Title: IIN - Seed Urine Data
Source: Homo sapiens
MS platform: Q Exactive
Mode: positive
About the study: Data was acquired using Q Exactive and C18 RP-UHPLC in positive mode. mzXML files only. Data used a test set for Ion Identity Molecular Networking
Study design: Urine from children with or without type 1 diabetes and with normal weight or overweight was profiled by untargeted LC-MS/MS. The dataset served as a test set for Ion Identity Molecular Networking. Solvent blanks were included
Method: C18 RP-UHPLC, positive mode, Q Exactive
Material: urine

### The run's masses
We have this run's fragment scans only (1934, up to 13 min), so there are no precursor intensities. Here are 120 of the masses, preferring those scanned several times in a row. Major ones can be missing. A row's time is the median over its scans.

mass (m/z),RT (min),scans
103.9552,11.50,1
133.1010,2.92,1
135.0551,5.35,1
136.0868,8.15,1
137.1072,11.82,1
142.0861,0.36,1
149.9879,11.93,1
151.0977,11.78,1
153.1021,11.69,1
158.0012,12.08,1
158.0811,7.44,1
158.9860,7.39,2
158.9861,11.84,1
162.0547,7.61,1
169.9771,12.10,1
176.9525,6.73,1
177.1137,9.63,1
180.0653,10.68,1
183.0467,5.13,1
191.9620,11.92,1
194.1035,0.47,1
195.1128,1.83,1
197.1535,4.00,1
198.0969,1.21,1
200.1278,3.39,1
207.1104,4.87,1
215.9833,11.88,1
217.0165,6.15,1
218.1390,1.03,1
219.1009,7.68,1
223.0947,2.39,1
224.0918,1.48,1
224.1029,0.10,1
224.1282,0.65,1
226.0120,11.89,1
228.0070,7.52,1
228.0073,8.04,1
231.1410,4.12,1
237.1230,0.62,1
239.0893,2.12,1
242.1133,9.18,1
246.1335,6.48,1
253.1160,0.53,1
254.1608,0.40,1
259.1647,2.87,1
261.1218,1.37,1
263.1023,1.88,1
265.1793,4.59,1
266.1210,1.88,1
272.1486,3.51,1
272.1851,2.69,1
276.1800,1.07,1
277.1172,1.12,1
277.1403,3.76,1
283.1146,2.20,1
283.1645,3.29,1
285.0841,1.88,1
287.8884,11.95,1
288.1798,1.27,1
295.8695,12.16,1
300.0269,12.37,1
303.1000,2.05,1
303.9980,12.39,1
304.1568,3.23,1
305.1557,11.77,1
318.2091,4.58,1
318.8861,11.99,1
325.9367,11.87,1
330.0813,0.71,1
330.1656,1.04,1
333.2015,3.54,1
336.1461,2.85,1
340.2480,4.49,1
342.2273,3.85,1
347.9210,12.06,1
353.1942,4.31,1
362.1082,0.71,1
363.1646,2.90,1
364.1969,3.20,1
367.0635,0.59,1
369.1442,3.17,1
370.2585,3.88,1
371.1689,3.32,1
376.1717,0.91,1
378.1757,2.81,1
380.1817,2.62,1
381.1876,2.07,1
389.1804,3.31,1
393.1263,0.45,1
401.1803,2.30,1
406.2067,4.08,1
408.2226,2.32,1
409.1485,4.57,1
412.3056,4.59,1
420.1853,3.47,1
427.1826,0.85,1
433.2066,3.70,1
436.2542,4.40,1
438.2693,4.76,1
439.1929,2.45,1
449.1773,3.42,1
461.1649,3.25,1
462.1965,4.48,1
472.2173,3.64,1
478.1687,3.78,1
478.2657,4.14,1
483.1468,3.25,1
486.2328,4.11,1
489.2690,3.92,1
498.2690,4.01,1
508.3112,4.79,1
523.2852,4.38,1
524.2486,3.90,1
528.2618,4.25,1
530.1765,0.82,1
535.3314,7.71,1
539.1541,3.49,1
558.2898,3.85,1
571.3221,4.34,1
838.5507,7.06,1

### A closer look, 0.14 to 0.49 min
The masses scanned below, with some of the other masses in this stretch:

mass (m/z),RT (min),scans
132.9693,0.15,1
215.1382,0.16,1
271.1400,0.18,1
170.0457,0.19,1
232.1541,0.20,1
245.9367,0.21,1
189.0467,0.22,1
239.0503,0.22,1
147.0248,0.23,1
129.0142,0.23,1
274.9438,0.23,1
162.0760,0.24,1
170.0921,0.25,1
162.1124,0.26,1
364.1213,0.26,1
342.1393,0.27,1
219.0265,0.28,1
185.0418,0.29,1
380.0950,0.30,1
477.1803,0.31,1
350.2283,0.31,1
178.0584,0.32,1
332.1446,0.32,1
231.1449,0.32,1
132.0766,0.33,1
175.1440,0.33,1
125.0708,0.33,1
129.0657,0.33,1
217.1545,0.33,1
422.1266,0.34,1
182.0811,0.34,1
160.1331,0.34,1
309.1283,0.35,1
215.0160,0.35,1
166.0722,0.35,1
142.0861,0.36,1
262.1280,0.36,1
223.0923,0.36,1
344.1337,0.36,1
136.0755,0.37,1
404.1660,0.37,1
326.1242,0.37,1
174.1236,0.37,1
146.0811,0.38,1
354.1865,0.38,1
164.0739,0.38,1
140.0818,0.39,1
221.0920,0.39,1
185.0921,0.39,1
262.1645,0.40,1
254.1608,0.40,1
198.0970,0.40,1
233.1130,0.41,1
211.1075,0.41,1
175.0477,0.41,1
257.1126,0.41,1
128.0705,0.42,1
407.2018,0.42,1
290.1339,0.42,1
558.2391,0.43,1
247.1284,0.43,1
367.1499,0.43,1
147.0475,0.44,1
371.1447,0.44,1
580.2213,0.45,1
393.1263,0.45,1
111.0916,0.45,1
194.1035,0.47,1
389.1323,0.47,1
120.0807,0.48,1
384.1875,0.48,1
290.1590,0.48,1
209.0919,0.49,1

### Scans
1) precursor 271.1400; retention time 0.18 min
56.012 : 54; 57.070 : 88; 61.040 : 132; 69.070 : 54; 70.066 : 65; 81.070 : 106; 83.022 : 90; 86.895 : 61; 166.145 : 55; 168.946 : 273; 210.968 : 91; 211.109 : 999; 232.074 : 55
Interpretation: Small ions: 81.070 C6H9+, 70.066 C4H8N+, 69.070 C5H9+, 57.070 C4H9+. Tentative formulas, best first: C11H19N4O4+ 0.40.

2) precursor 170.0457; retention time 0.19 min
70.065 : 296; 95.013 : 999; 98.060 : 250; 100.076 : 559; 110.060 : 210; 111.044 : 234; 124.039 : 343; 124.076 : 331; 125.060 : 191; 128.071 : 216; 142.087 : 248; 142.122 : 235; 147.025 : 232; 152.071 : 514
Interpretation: Likely N-(2-furoyl)glycine, O=C(O)CNC(=O)c1ccco1 or a close isomer (C7H7NO4, [M+H]+).

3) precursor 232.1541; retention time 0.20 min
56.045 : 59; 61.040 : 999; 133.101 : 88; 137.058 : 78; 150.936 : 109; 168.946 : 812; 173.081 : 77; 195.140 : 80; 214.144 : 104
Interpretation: Tentative composition C11H22NO4+. The call may need more than this one scan. Some main peaks are unassigned, so the spectrum may be mixed.

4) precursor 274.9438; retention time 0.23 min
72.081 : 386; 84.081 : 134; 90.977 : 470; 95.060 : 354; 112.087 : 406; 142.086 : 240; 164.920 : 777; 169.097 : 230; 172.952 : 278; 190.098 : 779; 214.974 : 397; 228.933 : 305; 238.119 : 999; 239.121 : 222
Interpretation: Small ions: 72.081 C4H10N+.

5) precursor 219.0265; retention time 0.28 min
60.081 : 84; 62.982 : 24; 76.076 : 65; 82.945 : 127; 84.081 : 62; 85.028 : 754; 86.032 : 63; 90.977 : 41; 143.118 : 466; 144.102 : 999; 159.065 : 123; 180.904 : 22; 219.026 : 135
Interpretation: Small ions: 85.028 C4H5O2+.

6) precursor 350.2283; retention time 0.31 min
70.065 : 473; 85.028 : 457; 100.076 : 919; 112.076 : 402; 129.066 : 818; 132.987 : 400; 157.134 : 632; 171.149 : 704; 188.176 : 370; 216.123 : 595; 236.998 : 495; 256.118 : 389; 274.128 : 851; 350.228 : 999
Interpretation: Likely formula C15H31N3O6 ([M+H]+, ion C15H32N3O6+). Confidence 0.75.
Peak assignments:
  70.065 = C4H8N+
  85.028 = C4H5O2+
  100.076 = C5H10NO+
  112.076 = C6H10NO+
  129.066 = C5H9N2O2+
  157.134 = C8H17N2O+
  171.149 = C9H19N2O+
  188.176 = C9H22N3O+
  216.123 = C10H18NO4+
  350.228 = C15H32N3O6+ (precursor)

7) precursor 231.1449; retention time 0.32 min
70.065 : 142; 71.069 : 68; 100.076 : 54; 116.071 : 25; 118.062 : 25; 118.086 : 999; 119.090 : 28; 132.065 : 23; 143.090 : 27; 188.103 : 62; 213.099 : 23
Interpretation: Likely formula C9H19N4O3 ([M]+, ion C9H19N4O3+). Confidence 0.71.
Possible structures for C9H19N4O3 [M]+ (probability):
  0.16 C[N+](C)(C)CC(=O)OCCOCCN=[N+]=[N-] (in silico)
  0.84 not listed
Peak assignments:
  70.065 = C4H8N+
  100.076 = C5H10NO+
  118.086 = C5H12NO2+
  188.103 = C7H14N3O3+ loss of C2H5N

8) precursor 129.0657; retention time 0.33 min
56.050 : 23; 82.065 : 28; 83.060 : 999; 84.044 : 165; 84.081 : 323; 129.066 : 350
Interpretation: Ion formula C5H9N2O2+; adduct and structure open. Confidence 1.00.
Peak assignments:
  83.060 = C4H7N2+ loss of CH2O2
  84.044 = C4H6NO+ loss of CH3NO
  129.066 = C5H9N2O2+ (precursor)

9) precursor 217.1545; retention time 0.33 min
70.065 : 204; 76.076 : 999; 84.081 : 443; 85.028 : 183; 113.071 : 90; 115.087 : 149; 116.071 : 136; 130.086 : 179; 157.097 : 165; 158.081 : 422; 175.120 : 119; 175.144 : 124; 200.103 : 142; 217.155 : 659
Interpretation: Ion formula C10H21N2O3+; adduct and structure open. Confidence 0.90.
Peak assignments:
  70.065 = C4H8N+
  76.076 = C3H10NO+
  84.081 = C5H10N+
  85.028 = C4H5O2+
  113.071 = C5H9N2O+
  115.087 = C5H11N2O+
  116.071 = C5H10NO2+
  130.086 = C6H12NO2+ loss of C4H9NO
  157.097 = C7H13N2O2+ loss of C3H8O
  158.081 = C7H12NO3+ loss of C3H9N
  175.144 = C8H19N2O2+ loss of C2H2O
  217.155 = C10H21N2O3+ (precursor)

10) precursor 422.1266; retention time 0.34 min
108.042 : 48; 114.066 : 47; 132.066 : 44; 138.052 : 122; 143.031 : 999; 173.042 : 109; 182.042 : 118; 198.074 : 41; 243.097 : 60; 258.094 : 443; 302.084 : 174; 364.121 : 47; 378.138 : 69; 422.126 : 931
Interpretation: Tentative formulas, best first: C14H25NNaO12+ 0.40.

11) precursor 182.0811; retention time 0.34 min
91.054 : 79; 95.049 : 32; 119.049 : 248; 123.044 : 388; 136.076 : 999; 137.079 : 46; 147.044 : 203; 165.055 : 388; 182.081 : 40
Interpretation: [M+H]+, C9H11NO3, NC(Cc1ccc(O)cc1)C(=O)O, Tyrosine [level 2] Stereochemistry is not determined.
Peak assignments:
  91.054 = C7H7+ loss of C2H5NO3
  95.049 = C6H7O+ loss of C3H5NO2
  119.049 = C8H7O+ loss of CH5NO2
  123.044 = C7H7O2+ loss of C2H5NO
  136.076 = C8H10NO+ loss of CH2O2
  147.044 = C9H7O2+ loss of H2O + NH3
  165.055 = C9H9O3+ loss of NH3
  182.081 = C9H12NO3+ (precursor)

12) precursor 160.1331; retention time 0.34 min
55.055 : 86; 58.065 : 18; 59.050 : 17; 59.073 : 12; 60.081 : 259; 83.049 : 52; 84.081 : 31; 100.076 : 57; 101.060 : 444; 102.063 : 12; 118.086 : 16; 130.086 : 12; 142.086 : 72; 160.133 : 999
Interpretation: Ion formula C8H18NO2+; adduct and structure open. Confidence 1.00. Likely class: Carboxylic acids and derivatives.
Peak assignments:
  55.055 = C4H7+
  58.065 = C3H8N+
  60.081 = C3H10N+
  83.049 = C5H7O+
  84.081 = C5H10N+ loss of C3H8O2
  100.076 = C5H10NO+ loss of C3H8O
  101.060 = C5H9O2+ loss of C3H9N
  160.133 = C8H18NO2+ (precursor)

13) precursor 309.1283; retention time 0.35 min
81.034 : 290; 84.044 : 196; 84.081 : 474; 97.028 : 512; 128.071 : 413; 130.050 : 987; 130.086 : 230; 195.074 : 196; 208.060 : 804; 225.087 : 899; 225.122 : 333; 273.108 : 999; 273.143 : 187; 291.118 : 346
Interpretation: Likely formula C11H20N2O8 ([M+H]+, ion C11H21N2O8+). Confidence 0.96.
Possible structures for C11H20N2O8 [M+H]+ (probability):
  0.45 NC(=O)CCC(NCC(=O)C(O)C(O)C(O)CO)C(=O)O
  0.03 NC(=O)CCC(NC(C=O)C(O)C(O)C(O)CO)C(=O)O (in silico)
  0.52 not listed
Peak assignments:
  81.034 = C5H5O+
  84.044 = C4H6NO+
  84.081 = C5H10N+
  97.028 = C5H5O2+
  128.071 = C6H10NO2+
  130.050 = C5H8NO3+
  130.086 = C6H12NO2+
  208.060 = C10H10NO4+
  225.087 = C10H13N2O4+
  273.108 = C11H17N2O6+ loss of 2 H2O
  291.118 = C11H19N2O7+ loss of H2O

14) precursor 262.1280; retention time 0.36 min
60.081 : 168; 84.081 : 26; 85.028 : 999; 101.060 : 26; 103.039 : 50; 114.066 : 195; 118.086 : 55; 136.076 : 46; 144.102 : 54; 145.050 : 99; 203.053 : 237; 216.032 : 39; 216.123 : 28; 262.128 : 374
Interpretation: Level 3: CAR 4:1;O2 | C11H19NO6 | [M+H]+. The places of the oxygens and of any double bond are not determined.
Peak assignments:
  60.081 = C3H10N+
  85.028 = C4H5O2+
  103.039 = C4H7O3+
  118.086 = C5H12NO2+
  136.076 = C8H10NO+
  144.102 = C7H14NO2+
  145.050 = C6H9O4+
  262.128 = C11H20NO6+ (precursor)

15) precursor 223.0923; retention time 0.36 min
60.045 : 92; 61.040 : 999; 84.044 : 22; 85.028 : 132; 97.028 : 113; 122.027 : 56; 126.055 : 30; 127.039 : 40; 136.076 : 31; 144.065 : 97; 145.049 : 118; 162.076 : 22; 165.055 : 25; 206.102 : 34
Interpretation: Likely formula C7H14N2O6 ([M+H]+, ion C7H15N2O6+). Confidence 0.98.
Possible structures for C7H14N2O6 [M+H]+ (probability):
  0.50 NC(=O)NC1OC(CO)C(O)C(O)C1O
  0.04 NC(=O)NC1OC(C(O)CO)C(O)C1O (in silico)
  0.46 not listed
Peak assignments:
  60.045 = C2H6NO+
  85.028 = C4H5O2+
  97.028 = C5H5O2+
  144.065 = C6H10NO3+ loss of CH5NO3
  145.049 = C6H9O4+ loss of CH6N2O2

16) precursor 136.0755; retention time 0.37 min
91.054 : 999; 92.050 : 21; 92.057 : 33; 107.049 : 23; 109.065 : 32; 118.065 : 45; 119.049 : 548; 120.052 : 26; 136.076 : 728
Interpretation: Ion formula C8H10NO+; adduct and structure open. Possibly formed in the source. Confidence 1.00.
Peak assignments:
  91.054 = C7H7+ loss of CH3NO
  118.065 = C8H8N+ loss of H2O
  119.049 = C8H7O+ loss of NH3
  136.076 = C8H10NO+ (precursor)

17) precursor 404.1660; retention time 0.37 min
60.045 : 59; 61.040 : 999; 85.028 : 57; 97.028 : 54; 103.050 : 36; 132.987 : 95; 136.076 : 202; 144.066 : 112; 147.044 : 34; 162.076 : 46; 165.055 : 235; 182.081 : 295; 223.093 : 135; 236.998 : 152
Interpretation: Tentative formulas, best first: C16H26N3O9+ 0.73. If C16H26N3O9+: assigned product ions: 236.998 C5H5N2O9+, 223.093 C7H15N2O6+, 182.081 C9H12NO3+, 165.055 C9H9O3+, 162.076 C6H12NO4+, 144.066 C6H10NO3+, 136.076 C8H10NO+, 132.987 C2HN2O5+, 97.028 C5H5O2+, 85.028 C4H5O2+, 60.045 C2H6NO+.

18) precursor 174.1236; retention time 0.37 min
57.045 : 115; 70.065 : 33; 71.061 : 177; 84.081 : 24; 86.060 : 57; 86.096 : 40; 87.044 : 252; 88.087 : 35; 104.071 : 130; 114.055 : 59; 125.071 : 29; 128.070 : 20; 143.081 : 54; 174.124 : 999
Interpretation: Likely formula C7H15N3O2 ([M+H]+, ion C7H16N3O2+). Confidence 0.96.
Possible structures for C7H15N3O2 [M+H]+ (probability):
  0.21 CN=C(NC)NCCCC(=O)O (in silico)
  0.79 not listed
Peak assignments:
  57.045 = C2H5N2+
  70.065 = C4H8N+
  71.061 = C3H7N2+
  84.081 = C5H10N+ loss of C2H6N2O2
  86.060 = C4H8NO+ loss of C3H8N2O
  86.096 = C5H12N+ loss of C2H4N2O2
  87.044 = C4H7O2+ loss of C3H9N3
  88.087 = C3H10N3+ loss of C4H6O2
  104.071 = C4H10NO2+ loss of C3H6N2
  114.055 = C5H8NO2+ loss of C2H8N2
  125.071 = C6H9N2O+
  128.070 = C6H10NO2+ loss of CH6N2
  143.081 = C6H11N2O2+ loss of CH5N
  174.124 = C7H16N3O2+ (precursor)

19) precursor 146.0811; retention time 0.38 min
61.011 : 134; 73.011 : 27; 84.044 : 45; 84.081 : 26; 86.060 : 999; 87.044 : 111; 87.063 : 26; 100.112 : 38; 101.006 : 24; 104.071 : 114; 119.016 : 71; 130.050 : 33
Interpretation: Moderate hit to 4-acetamidobutanoate, O=C(C)NCCCC(=O)O; C6H11NO3 as [M+H]+. The formula is firmer than the structure.
Peak assignments:
  86.060 = C4H8NO+ loss of C2H4O2
  87.044 = C4H7O2+ loss of C2H5NO
  104.071 = C4H10NO2+ loss of C2H2O

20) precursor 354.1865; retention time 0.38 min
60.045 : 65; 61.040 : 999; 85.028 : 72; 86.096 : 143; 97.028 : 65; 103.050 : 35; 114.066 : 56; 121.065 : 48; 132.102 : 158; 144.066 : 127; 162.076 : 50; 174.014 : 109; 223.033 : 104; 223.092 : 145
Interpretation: Small ions: 144.066 C6H10NO3+, 132.102 C6H14NO2+, 114.066 C4H8N3O+, 97.028 C5H5O2+, 86.096 C5H12N+, 85.028 C4H5O2+, 60.045 C2H6NO+. Tentative formulas, best first: C13H28N3O8+ 0.46.

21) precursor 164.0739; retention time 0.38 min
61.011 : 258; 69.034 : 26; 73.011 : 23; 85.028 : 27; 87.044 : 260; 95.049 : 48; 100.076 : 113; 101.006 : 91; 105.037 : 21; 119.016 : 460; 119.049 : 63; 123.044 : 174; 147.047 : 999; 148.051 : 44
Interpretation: Ion formula C6H14NO2S+; adduct and structure open. Confidence 1.00. Likely class: Carboxylic acids and derivatives.
Peak assignments:
  61.011 = C2H5S+
  87.044 = C4H7O2+ loss of C2H7NS
  95.049 = C6H7O+
  100.076 = C5H10NO+ loss of CH4OS
  101.006 = C4H5OS+
  119.016 = C4H7O2S+ loss of C2H7N
  147.047 = C6H11O2S+ loss of NH3

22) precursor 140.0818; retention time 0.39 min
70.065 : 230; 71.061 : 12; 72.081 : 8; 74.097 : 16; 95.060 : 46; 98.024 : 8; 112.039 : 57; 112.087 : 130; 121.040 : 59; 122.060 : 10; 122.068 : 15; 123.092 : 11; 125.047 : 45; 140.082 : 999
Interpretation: Likely formula C6H9N3O ([M+H]+, ion C6H10N3O+). Confidence 0.79.
Peak assignments:
  70.065 = C4H8N+ loss of C2H2N2O
  71.061 = C3H7N2+ loss of C3H3NO
  95.060 = C5H7N2+ loss of CH3NO
  112.087 = C5H10N3+ loss of CO
  140.082 = C6H10N3O+ (precursor)

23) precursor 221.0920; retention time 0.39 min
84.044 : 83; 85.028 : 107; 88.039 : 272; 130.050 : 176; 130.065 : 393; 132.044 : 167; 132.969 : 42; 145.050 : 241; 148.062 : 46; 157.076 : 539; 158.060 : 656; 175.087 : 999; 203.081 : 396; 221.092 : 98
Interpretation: Likely formula C11H12N2O3 ([M+H]+, ion C11H13N2O3+). Confidence 0.98.
Possible structures for C11H12N2O3 [M+H]+ (probability):
  0.33 Oxindolylalanine, NC(CC1C(=O)Nc2ccccc21)C(=O)O
  0.12 O=C(O)C1CC2(O)c3ccccc3NC2N1
  0.05 O=CC1CC2(O)c3ccccc3NC2(O)N1
  0.50 not listed
Peak assignments:
  84.044 = C4H6NO+
  85.028 = C4H5O2+
  88.039 = C3H6NO2+
  130.050 = C5H8NO3+ loss of C6H5N
  130.065 = C9H8N+ loss of C2H5NO3
  132.044 = C8H6NO+ loss of C3H7NO2
  157.076 = C10H9N2+ loss of CH2O2 + H2O
  158.060 = C10H8NO+ loss of CH5NO2
  175.087 = C10H11N2O+ loss of CH2O2
  203.081 = C11H11N2O2+ loss of H2O
  221.092 = C11H13N2O3+ (precursor)

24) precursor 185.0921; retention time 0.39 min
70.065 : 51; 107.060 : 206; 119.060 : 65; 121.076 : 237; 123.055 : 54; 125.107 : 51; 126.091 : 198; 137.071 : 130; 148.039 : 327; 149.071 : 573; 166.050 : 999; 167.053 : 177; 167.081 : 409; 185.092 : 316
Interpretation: Likely formula C8H12N2O3 ([M+H]+, ion C8H13N2O3+). Confidence 0.80.
Possible structures for C8H12N2O3 [M+H]+ (probability):
  0.10 4-pyrazin-2-ylbutane-1,2,3-triol, OCC(O)C(O)Cc1cnccn1
  0.04 3-[3-(hydroxymethyl)pyrazin-2-yl]propane-1,2-diol, OCc1nccnc1CC(O)CO
  0.86 not listed
Peak assignments:
  70.065 = C4H8N+
  107.060 = C6H7N2+ loss of C2H6O3
  119.060 = C7H7N2+
  121.076 = C7H9N2+ loss of CH2O2 + H2O
  123.055 = C6H7N2O+ loss of C2H6O2
  126.091 = C7H12NO+ loss of CHNO2
  137.071 = C7H9N2O+ loss of CH4O2
  149.071 = C8H9N2O+ loss of 2 H2O
  167.081 = C8H11N2O2+ loss of H2O
  185.092 = C8H13N2O3+ (precursor)

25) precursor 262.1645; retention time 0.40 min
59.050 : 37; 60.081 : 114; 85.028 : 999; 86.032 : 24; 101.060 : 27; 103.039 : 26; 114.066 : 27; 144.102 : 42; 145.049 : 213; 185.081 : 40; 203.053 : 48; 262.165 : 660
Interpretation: CAR 5:0;O, C12H23NO5, [M+H]+; acylcarnitine by its class-specific fragments.
Peak assignments:
  60.081 = C3H10N+
  85.028 = C4H5O2+
  144.102 = C7H14NO2+
  145.049 = C6H9O4+
  262.165 = C12H24NO5+ (precursor)

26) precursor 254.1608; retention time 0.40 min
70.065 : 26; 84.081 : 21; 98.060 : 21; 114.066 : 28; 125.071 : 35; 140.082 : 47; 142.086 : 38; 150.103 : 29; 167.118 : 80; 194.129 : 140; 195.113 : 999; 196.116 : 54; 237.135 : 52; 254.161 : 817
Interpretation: Ion formula C11H20N5O2+; adduct and structure open. Confidence 1.00.
Peak assignments:
  140.082 = C6H10N3O+
  167.118 = C9H15N2O+ loss of C2H5N3O
  194.129 = C10H16N3O+ loss of CH4N2O
  195.113 = C10H15N2O2+ loss of CH5N3
  237.135 = C11H17N4O2+ loss of NH3
  254.161 = C11H20N5O2+ (precursor)

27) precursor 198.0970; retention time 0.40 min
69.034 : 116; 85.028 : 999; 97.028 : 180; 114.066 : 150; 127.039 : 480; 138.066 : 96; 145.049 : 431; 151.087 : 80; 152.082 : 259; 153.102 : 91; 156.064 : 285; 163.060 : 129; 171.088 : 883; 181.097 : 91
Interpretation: Tentative composition C6H16NO6+. Confidence 0.86.
Peak assignments:
  69.034 = C4H5O+
  85.028 = C4H5O2+
  97.028 = C5H5O2+
  127.039 = C6H7O3+
  145.049 = C6H9O4+ loss of 2 H2O + NH3
  163.060 = C6H11O5+ loss of H2O + NH3

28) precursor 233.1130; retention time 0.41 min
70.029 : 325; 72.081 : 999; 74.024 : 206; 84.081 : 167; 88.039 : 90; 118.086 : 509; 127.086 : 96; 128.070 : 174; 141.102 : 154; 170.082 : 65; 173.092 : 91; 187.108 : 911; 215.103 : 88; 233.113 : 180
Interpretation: Likely formula C9H16N2O5 ([M+H]+, ion C9H17N2O5+). Confidence 0.98.
Possible structures for C9H16N2O5 [M+H]+ (probability):
  0.46 CC(C)C(NC(=O)CC(N)C(=O)O)C(=O)O
  0.17 Aspartyl-Valine, CC(C)C(NC(=O)C(N)CC(=O)O)C(=O)O
  0.37 not listed
Peak assignments:
  70.029 = C3H4NO+
  72.081 = C4H10N+
  74.024 = C2H4NO2+
  84.081 = C5H10N+
  88.039 = C3H6NO2+
  118.086 = C5H12NO2+
  127.086 = C6H11N2O+
  128.070 = C6H10NO2+
  141.102 = C7H13N2O+ loss of C2H4O4
  170.082 = C8H12NO3+ loss of CH5NO2
  173.092 = C7H13N2O3+ loss of C2H4O2
  187.108 = C8H15N2O3+ loss of CH2O2
  215.103 = C9H15N2O4+ loss of H2O
  233.113 = C9H17N2O5+ (precursor)

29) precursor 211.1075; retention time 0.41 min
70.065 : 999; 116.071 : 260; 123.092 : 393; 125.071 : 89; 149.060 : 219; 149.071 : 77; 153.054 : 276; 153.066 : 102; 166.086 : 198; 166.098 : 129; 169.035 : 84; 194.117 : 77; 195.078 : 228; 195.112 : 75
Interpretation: Ion formula C10H15N2O3+; adduct and structure open. Confidence 0.94.
Peak assignments:
  70.065 = C4H8N+
  116.071 = C5H10NO2+ loss of C5H5NO
  123.092 = C7H11N2+ loss of C3H4O3
  125.071 = C6H9N2O+ loss of C4H6O2
  149.060 = C9H9O2+ loss of CH6N2O
  149.071 = C8H9N2O+ loss of C2H6O2
  153.054 = C8H9O3+ loss of C2H6N2
  153.066 = C7H9N2O2+ loss of C3H6O
  166.086 = C9H12NO2+ loss of CH3NO

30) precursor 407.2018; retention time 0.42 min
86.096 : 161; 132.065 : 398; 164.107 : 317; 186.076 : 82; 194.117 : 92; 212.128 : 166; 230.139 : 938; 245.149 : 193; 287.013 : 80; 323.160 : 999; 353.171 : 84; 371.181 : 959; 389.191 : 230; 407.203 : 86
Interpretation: Likely formula C17H30N2O9 ([M+H]+, ion C17H31N2O9+). Confidence 0.97. Likely class: Carboxylic acids and derivatives.
Peak assignments:
  86.096 = C5H12N+
  132.065 = C5H10NO3+
  164.107 = C10H14NO+
  186.076 = C8H12NO4+
  194.117 = C11H16NO2+
  212.128 = C11H18NO3+
  230.139 = C11H20NO4+
  245.149 = C11H21N2O4+
  323.160 = C16H23N2O5+
  353.171 = C17H25N2O6+ loss of 3 H2O
  371.181 = C17H27N2O7+ loss of 2 H2O
  389.191 = C17H29N2O8+ loss of H2O
  407.203 = C17H31N2O9+ (precursor)

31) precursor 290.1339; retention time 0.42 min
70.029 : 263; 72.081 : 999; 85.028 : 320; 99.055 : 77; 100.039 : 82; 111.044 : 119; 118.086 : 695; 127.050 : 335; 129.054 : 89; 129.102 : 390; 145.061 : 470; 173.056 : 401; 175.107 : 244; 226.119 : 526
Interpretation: Likely formula C11H19N3O6 ([M+H]+, ion C11H20N3O6+). Confidence 1.00.
Possible structures for C11H19N3O6 [M+H]+ (probability):
  0.08 Asp-Gly-Val, CC(C)C(NC(=O)CNC(=O)C(N)CC(=O)O)C(=O)O
  0.03 CC(C)C(NC(=O)CNC(=O)CC(N)C(=O)O)C(=O)O (in silico)
  0.89 not listed
Peak assignments:
  70.029 = C3H4NO+
  72.081 = C4H10N+
  85.028 = C4H5O2+
  99.055 = C4H7N2O+
  100.039 = C4H6NO2+
  111.044 = C6H7O2+
  118.086 = C5H12NO2+
  127.050 = C5H7N2O2+
  129.102 = C6H13N2O+
  145.061 = C5H9N2O3+
  173.056 = C6H9N2O4+
  175.107 = C7H15N2O3+
  226.119 = C10H16N3O3+ loss of CH2O2 + H2O

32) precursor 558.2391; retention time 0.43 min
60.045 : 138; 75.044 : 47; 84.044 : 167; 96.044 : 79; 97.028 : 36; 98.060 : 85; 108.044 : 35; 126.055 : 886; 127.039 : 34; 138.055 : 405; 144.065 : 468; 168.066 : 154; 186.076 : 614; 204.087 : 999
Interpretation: Ion formula C22H40NO15+; adduct and structure open. Confidence 0.99.
Peak assignments:
  60.045 = C2H6NO+
  75.044 = C3H7O2+
  84.044 = C4H6NO+
  96.044 = C5H6NO+
  98.060 = C5H8NO+
  126.055 = C6H8NO2+
  138.055 = C7H8NO2+
  144.065 = C6H10NO3+
  168.066 = C8H10NO3+
  186.076 = C8H12NO4+
  204.087 = C8H14NO5+

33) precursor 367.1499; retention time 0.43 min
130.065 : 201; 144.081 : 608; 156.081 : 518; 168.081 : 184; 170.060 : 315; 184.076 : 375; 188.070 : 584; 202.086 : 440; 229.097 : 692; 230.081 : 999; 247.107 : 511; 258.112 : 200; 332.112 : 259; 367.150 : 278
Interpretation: [M+H]+ of C17H22N2O7. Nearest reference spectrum 1-beta-D-Glucopyranosyl-L-tryptophan, NC(Cc1cn(C2OC(CO)C(O)C(O)C2O)c2ccccc12)C(=O)O; the fit is partial, so an isomer is as likely.
Peak assignments:
  130.065 = C9H8N+
  144.081 = C10H10N+
  156.081 = C11H10N+
  168.081 = C12H10N+
  170.060 = C11H8NO+
  184.076 = C12H10NO+
  188.070 = C11H10NO2+
  202.086 = C12H12NO2+
  229.097 = C13H13N2O2+
  230.081 = C13H12NO3+
  258.112 = C15H16NO3+
  332.112 = C17H18NO6+ loss of H2O + NH3
  367.150 = C17H23N2O7+ (precursor)

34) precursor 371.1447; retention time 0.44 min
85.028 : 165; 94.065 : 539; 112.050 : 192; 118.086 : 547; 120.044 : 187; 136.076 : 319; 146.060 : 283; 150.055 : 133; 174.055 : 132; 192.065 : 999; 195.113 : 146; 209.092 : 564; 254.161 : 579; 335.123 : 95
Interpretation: [M+H]+ of C16H22N2O8; best candidate, uncertain: NC(CC(=O)c1ccccc1NC1OC(CO)C(O)C(O)C1O)C(=O)O. Confidence 0.60.
Possible structures for C16H22N2O8 [M+H]+ (probability):
  0.60 NC(CC(=O)c1ccccc1NC1OC(CO)C(O)C(O)C1O)C(=O)O
  0.40 not listed
Peak assignments:
  85.028 = C4H5O2+
  94.065 = C6H8N+
  118.086 = C5H12NO2+
  120.044 = C7H6NO+
  136.076 = C8H10NO+
  146.060 = C9H8NO+
  150.055 = C8H8NO2+
  174.055 = C10H8NO2+
  192.065 = C10H10NO3+
  195.113 = C10H15N2O2+
  209.092 = C10H13N2O3+
  335.123 = C16H19N2O6+ loss of 2 H2O

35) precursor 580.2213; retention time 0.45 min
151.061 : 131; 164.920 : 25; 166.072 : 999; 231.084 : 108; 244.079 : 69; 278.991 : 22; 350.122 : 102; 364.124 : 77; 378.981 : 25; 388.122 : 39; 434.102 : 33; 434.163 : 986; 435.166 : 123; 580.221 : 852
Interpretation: Likely formula C22H39NO15 ([M+Na]+, ion C22H39NNaO15+). Confidence 0.90. Likely class: Organooxygen compounds. This ion alone may not settle the call.
Peak assignments:
  151.061 = C5H11O5+
  231.084 = C8H16NaO6+
  244.079 = C8H15NNaO6+
  350.122 = C14H22O10+•
  364.124 = C14H22NO10+
  434.163 = C16H29NNaO11+
  580.221 = C22H39NNaO15+ (precursor)

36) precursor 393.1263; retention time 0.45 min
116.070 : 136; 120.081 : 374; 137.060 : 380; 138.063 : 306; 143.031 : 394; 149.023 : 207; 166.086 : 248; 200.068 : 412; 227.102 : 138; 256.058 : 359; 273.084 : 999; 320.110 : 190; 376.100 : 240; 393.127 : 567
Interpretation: Comes out with scan 34, and the two masses fit one molecule, C16H22N2O8, as [M+H]+ there and [M+Na]+ here. [M+Na]+ of C16H22N2O8; best candidate, uncertain: NC(CC(=O)c1ccccc1NC1OC(CO)C(O)C(O)C1O)C(=O)O. This ion alone may not settle the call. Confidence 0.58.
Peak assignments:
  116.070 = C5H10NO2+
  120.081 = C8H10N+
  137.060 = C8H9O2+
  143.031 = C4H8NaO4+
  149.023 = C8H5O3+
  166.086 = C9H12NO2+
  200.068 = C10H11NNaO2+
  227.102 = C10H15N2O4+
  256.058 = C12H11NNaO4+
  273.084 = C12H14N2NaO4+
  320.110 = C14H19NNaO6+ loss of C2H3NO2
  376.100 = C16H19NNaO8+ loss of NH3
  393.127 = C16H22N2NaO8+ (precursor)

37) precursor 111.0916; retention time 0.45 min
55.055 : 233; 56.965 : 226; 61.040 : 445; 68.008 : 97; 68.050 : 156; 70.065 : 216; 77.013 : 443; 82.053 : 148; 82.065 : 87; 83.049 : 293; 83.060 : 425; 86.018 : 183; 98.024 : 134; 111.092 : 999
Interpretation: Ion formula C6H11N2+; adduct and structure open.

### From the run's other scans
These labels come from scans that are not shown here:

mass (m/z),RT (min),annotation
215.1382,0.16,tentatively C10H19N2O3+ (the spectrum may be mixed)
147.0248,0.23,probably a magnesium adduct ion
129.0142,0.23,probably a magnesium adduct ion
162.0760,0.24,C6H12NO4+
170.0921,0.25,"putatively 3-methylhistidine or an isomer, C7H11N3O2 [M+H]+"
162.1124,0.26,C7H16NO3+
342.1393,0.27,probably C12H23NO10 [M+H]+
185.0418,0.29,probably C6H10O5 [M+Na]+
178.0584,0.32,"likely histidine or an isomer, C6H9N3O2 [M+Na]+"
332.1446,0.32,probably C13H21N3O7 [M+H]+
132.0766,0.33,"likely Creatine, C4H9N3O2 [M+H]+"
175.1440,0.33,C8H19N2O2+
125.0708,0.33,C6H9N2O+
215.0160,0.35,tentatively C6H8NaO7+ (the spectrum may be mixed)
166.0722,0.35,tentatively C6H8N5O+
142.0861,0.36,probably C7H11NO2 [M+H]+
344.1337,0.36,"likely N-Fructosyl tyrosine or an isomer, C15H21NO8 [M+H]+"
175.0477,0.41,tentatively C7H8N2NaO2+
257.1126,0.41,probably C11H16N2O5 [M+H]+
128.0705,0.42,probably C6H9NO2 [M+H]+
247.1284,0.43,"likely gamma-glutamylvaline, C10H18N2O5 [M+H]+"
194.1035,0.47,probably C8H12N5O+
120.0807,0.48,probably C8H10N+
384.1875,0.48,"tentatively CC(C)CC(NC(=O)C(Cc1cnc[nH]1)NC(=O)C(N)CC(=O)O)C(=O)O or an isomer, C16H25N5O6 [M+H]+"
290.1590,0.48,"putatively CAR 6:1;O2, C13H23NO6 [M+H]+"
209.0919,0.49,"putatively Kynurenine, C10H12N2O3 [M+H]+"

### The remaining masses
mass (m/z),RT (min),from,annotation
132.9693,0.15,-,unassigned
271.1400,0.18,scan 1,unassigned
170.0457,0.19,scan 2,"likely N-(2-furoyl)glycine or an isomer, C7H7NO4 [M+H]+"
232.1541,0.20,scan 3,tentatively C11H22NO4+ (the spectrum may be mixed)
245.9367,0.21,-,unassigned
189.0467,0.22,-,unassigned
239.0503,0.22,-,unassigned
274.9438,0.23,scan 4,unassigned
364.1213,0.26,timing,probably [M+Na]+ of the molecule that gives 342.1393 (C12H23NO10)
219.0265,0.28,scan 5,unassigned
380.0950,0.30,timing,probably [M+K]+ of the molecule that gives 342.1393 (C12H23NO10)
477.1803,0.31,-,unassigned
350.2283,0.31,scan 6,probably C15H31N3O6 [M+H]+
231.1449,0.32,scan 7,probably C9H19N4O3 [M]+
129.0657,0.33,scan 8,C5H9N2O2+
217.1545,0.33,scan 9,C10H21N2O3+
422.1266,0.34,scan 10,unassigned
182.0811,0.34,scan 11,"putatively Tyrosine, C9H11NO3 [M+H]+"
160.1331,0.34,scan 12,C8H18NO2+
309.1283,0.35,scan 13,probably C11H20N2O8 [M+H]+
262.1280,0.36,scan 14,"CAR 4:1;O2, C11H19NO6 [M+H]+"
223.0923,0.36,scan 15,probably C7H14N2O6 [M+H]+
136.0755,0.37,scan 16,C8H10NO+
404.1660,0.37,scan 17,unassigned
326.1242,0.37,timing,probably [M+H-H2O]+ of the molecule that gives 344.1337 (likely N-Fructosyl tyrosine or an isomer)
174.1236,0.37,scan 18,probably C7H15N3O2 [M+H]+
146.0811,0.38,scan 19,"tentatively 4-acetamidobutanoate or an isomer, C6H11NO3 [M+H]+"
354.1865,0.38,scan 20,unassigned
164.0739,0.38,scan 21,C6H14NO2S+
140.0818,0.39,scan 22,probably C6H9N3O [M+H]+
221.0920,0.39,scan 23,probably C11H12N2O3 [M+H]+
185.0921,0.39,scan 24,probably C8H12N2O3 [M+H]+
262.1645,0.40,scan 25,"CAR 5:0;O, C12H23NO5 [M+H]+"
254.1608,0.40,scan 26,C11H20N5O2+
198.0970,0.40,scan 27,tentatively C6H16NO6+
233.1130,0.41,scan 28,probably C9H16N2O5 [M+H]+
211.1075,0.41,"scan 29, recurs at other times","C10H15N2O3+ (perhaps background, or a peak's tail)"
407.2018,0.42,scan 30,probably C17H30N2O9 [M+H]+
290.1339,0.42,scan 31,probably C11H19N3O6 [M+H]+
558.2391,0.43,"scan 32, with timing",probably [M+H]+ of the molecule that gives 580.2213 (C22H39NO15)
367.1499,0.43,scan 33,"tentatively 1-beta-D-Glucopyranosyl-L-tryptophan or an isomer, C17H22N2O7 [M+H]+"
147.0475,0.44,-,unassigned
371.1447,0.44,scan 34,"tentatively NC(CC(=O)c1ccccc1NC1OC(CO)C(O)C(O)C1O)C(=O)O, C16H22N2O8 [M+H]+"
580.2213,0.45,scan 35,probably C22H39NO15 [M+Na]+
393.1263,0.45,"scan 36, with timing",probably [M+Na]+ of the molecule that gives 371.1447 (tentatively NC(CC(=O)c1ccccc1NC1OC(CO)C(O)C(O)C1O)C(=O)O)
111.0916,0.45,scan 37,probably C6H11N2+
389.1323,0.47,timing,probably [M+Na]+ of the molecule that gives 367.1499 (tentatively 1-beta-D-Glucopyranosyl-L-tryptophan or an isomer)

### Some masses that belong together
- At 0.27 min, 3 masses probably come from one molecule, C12H23NO10: 342.1393 [M+H]+, 364.1213 [M+Na]+ and 380.0950 [M+K]+.
- At 0.36 min, 2 masses probably come from one molecule, likely N-Fructosyl tyrosine or an isomer (C15H21NO8): 344.1337 [M+H]+ and 326.1242 [M+H-H2O]+.
- At 0.43 min, 2 masses probably come from one molecule, tentatively 1-beta-D-Glucopyranosyl-L-tryptophan or an isomer (C17H22N2O7): 367.1499 [M+H]+ and 389.1323 [M+Na]+.
- At 0.44 min, 2 masses probably come from one molecule, tentatively NC(CC(=O)c1ccccc1NC1OC(CO)C(O)C(O)C1O)C(=O)O (C16H22N2O8): 371.1447 [M+H]+ and 393.1263 [M+Na]+.
- At 0.45 min, 2 masses probably come from one molecule, C22H39NO15: 580.2213 [M+Na]+ and 558.2391 [M+H]+.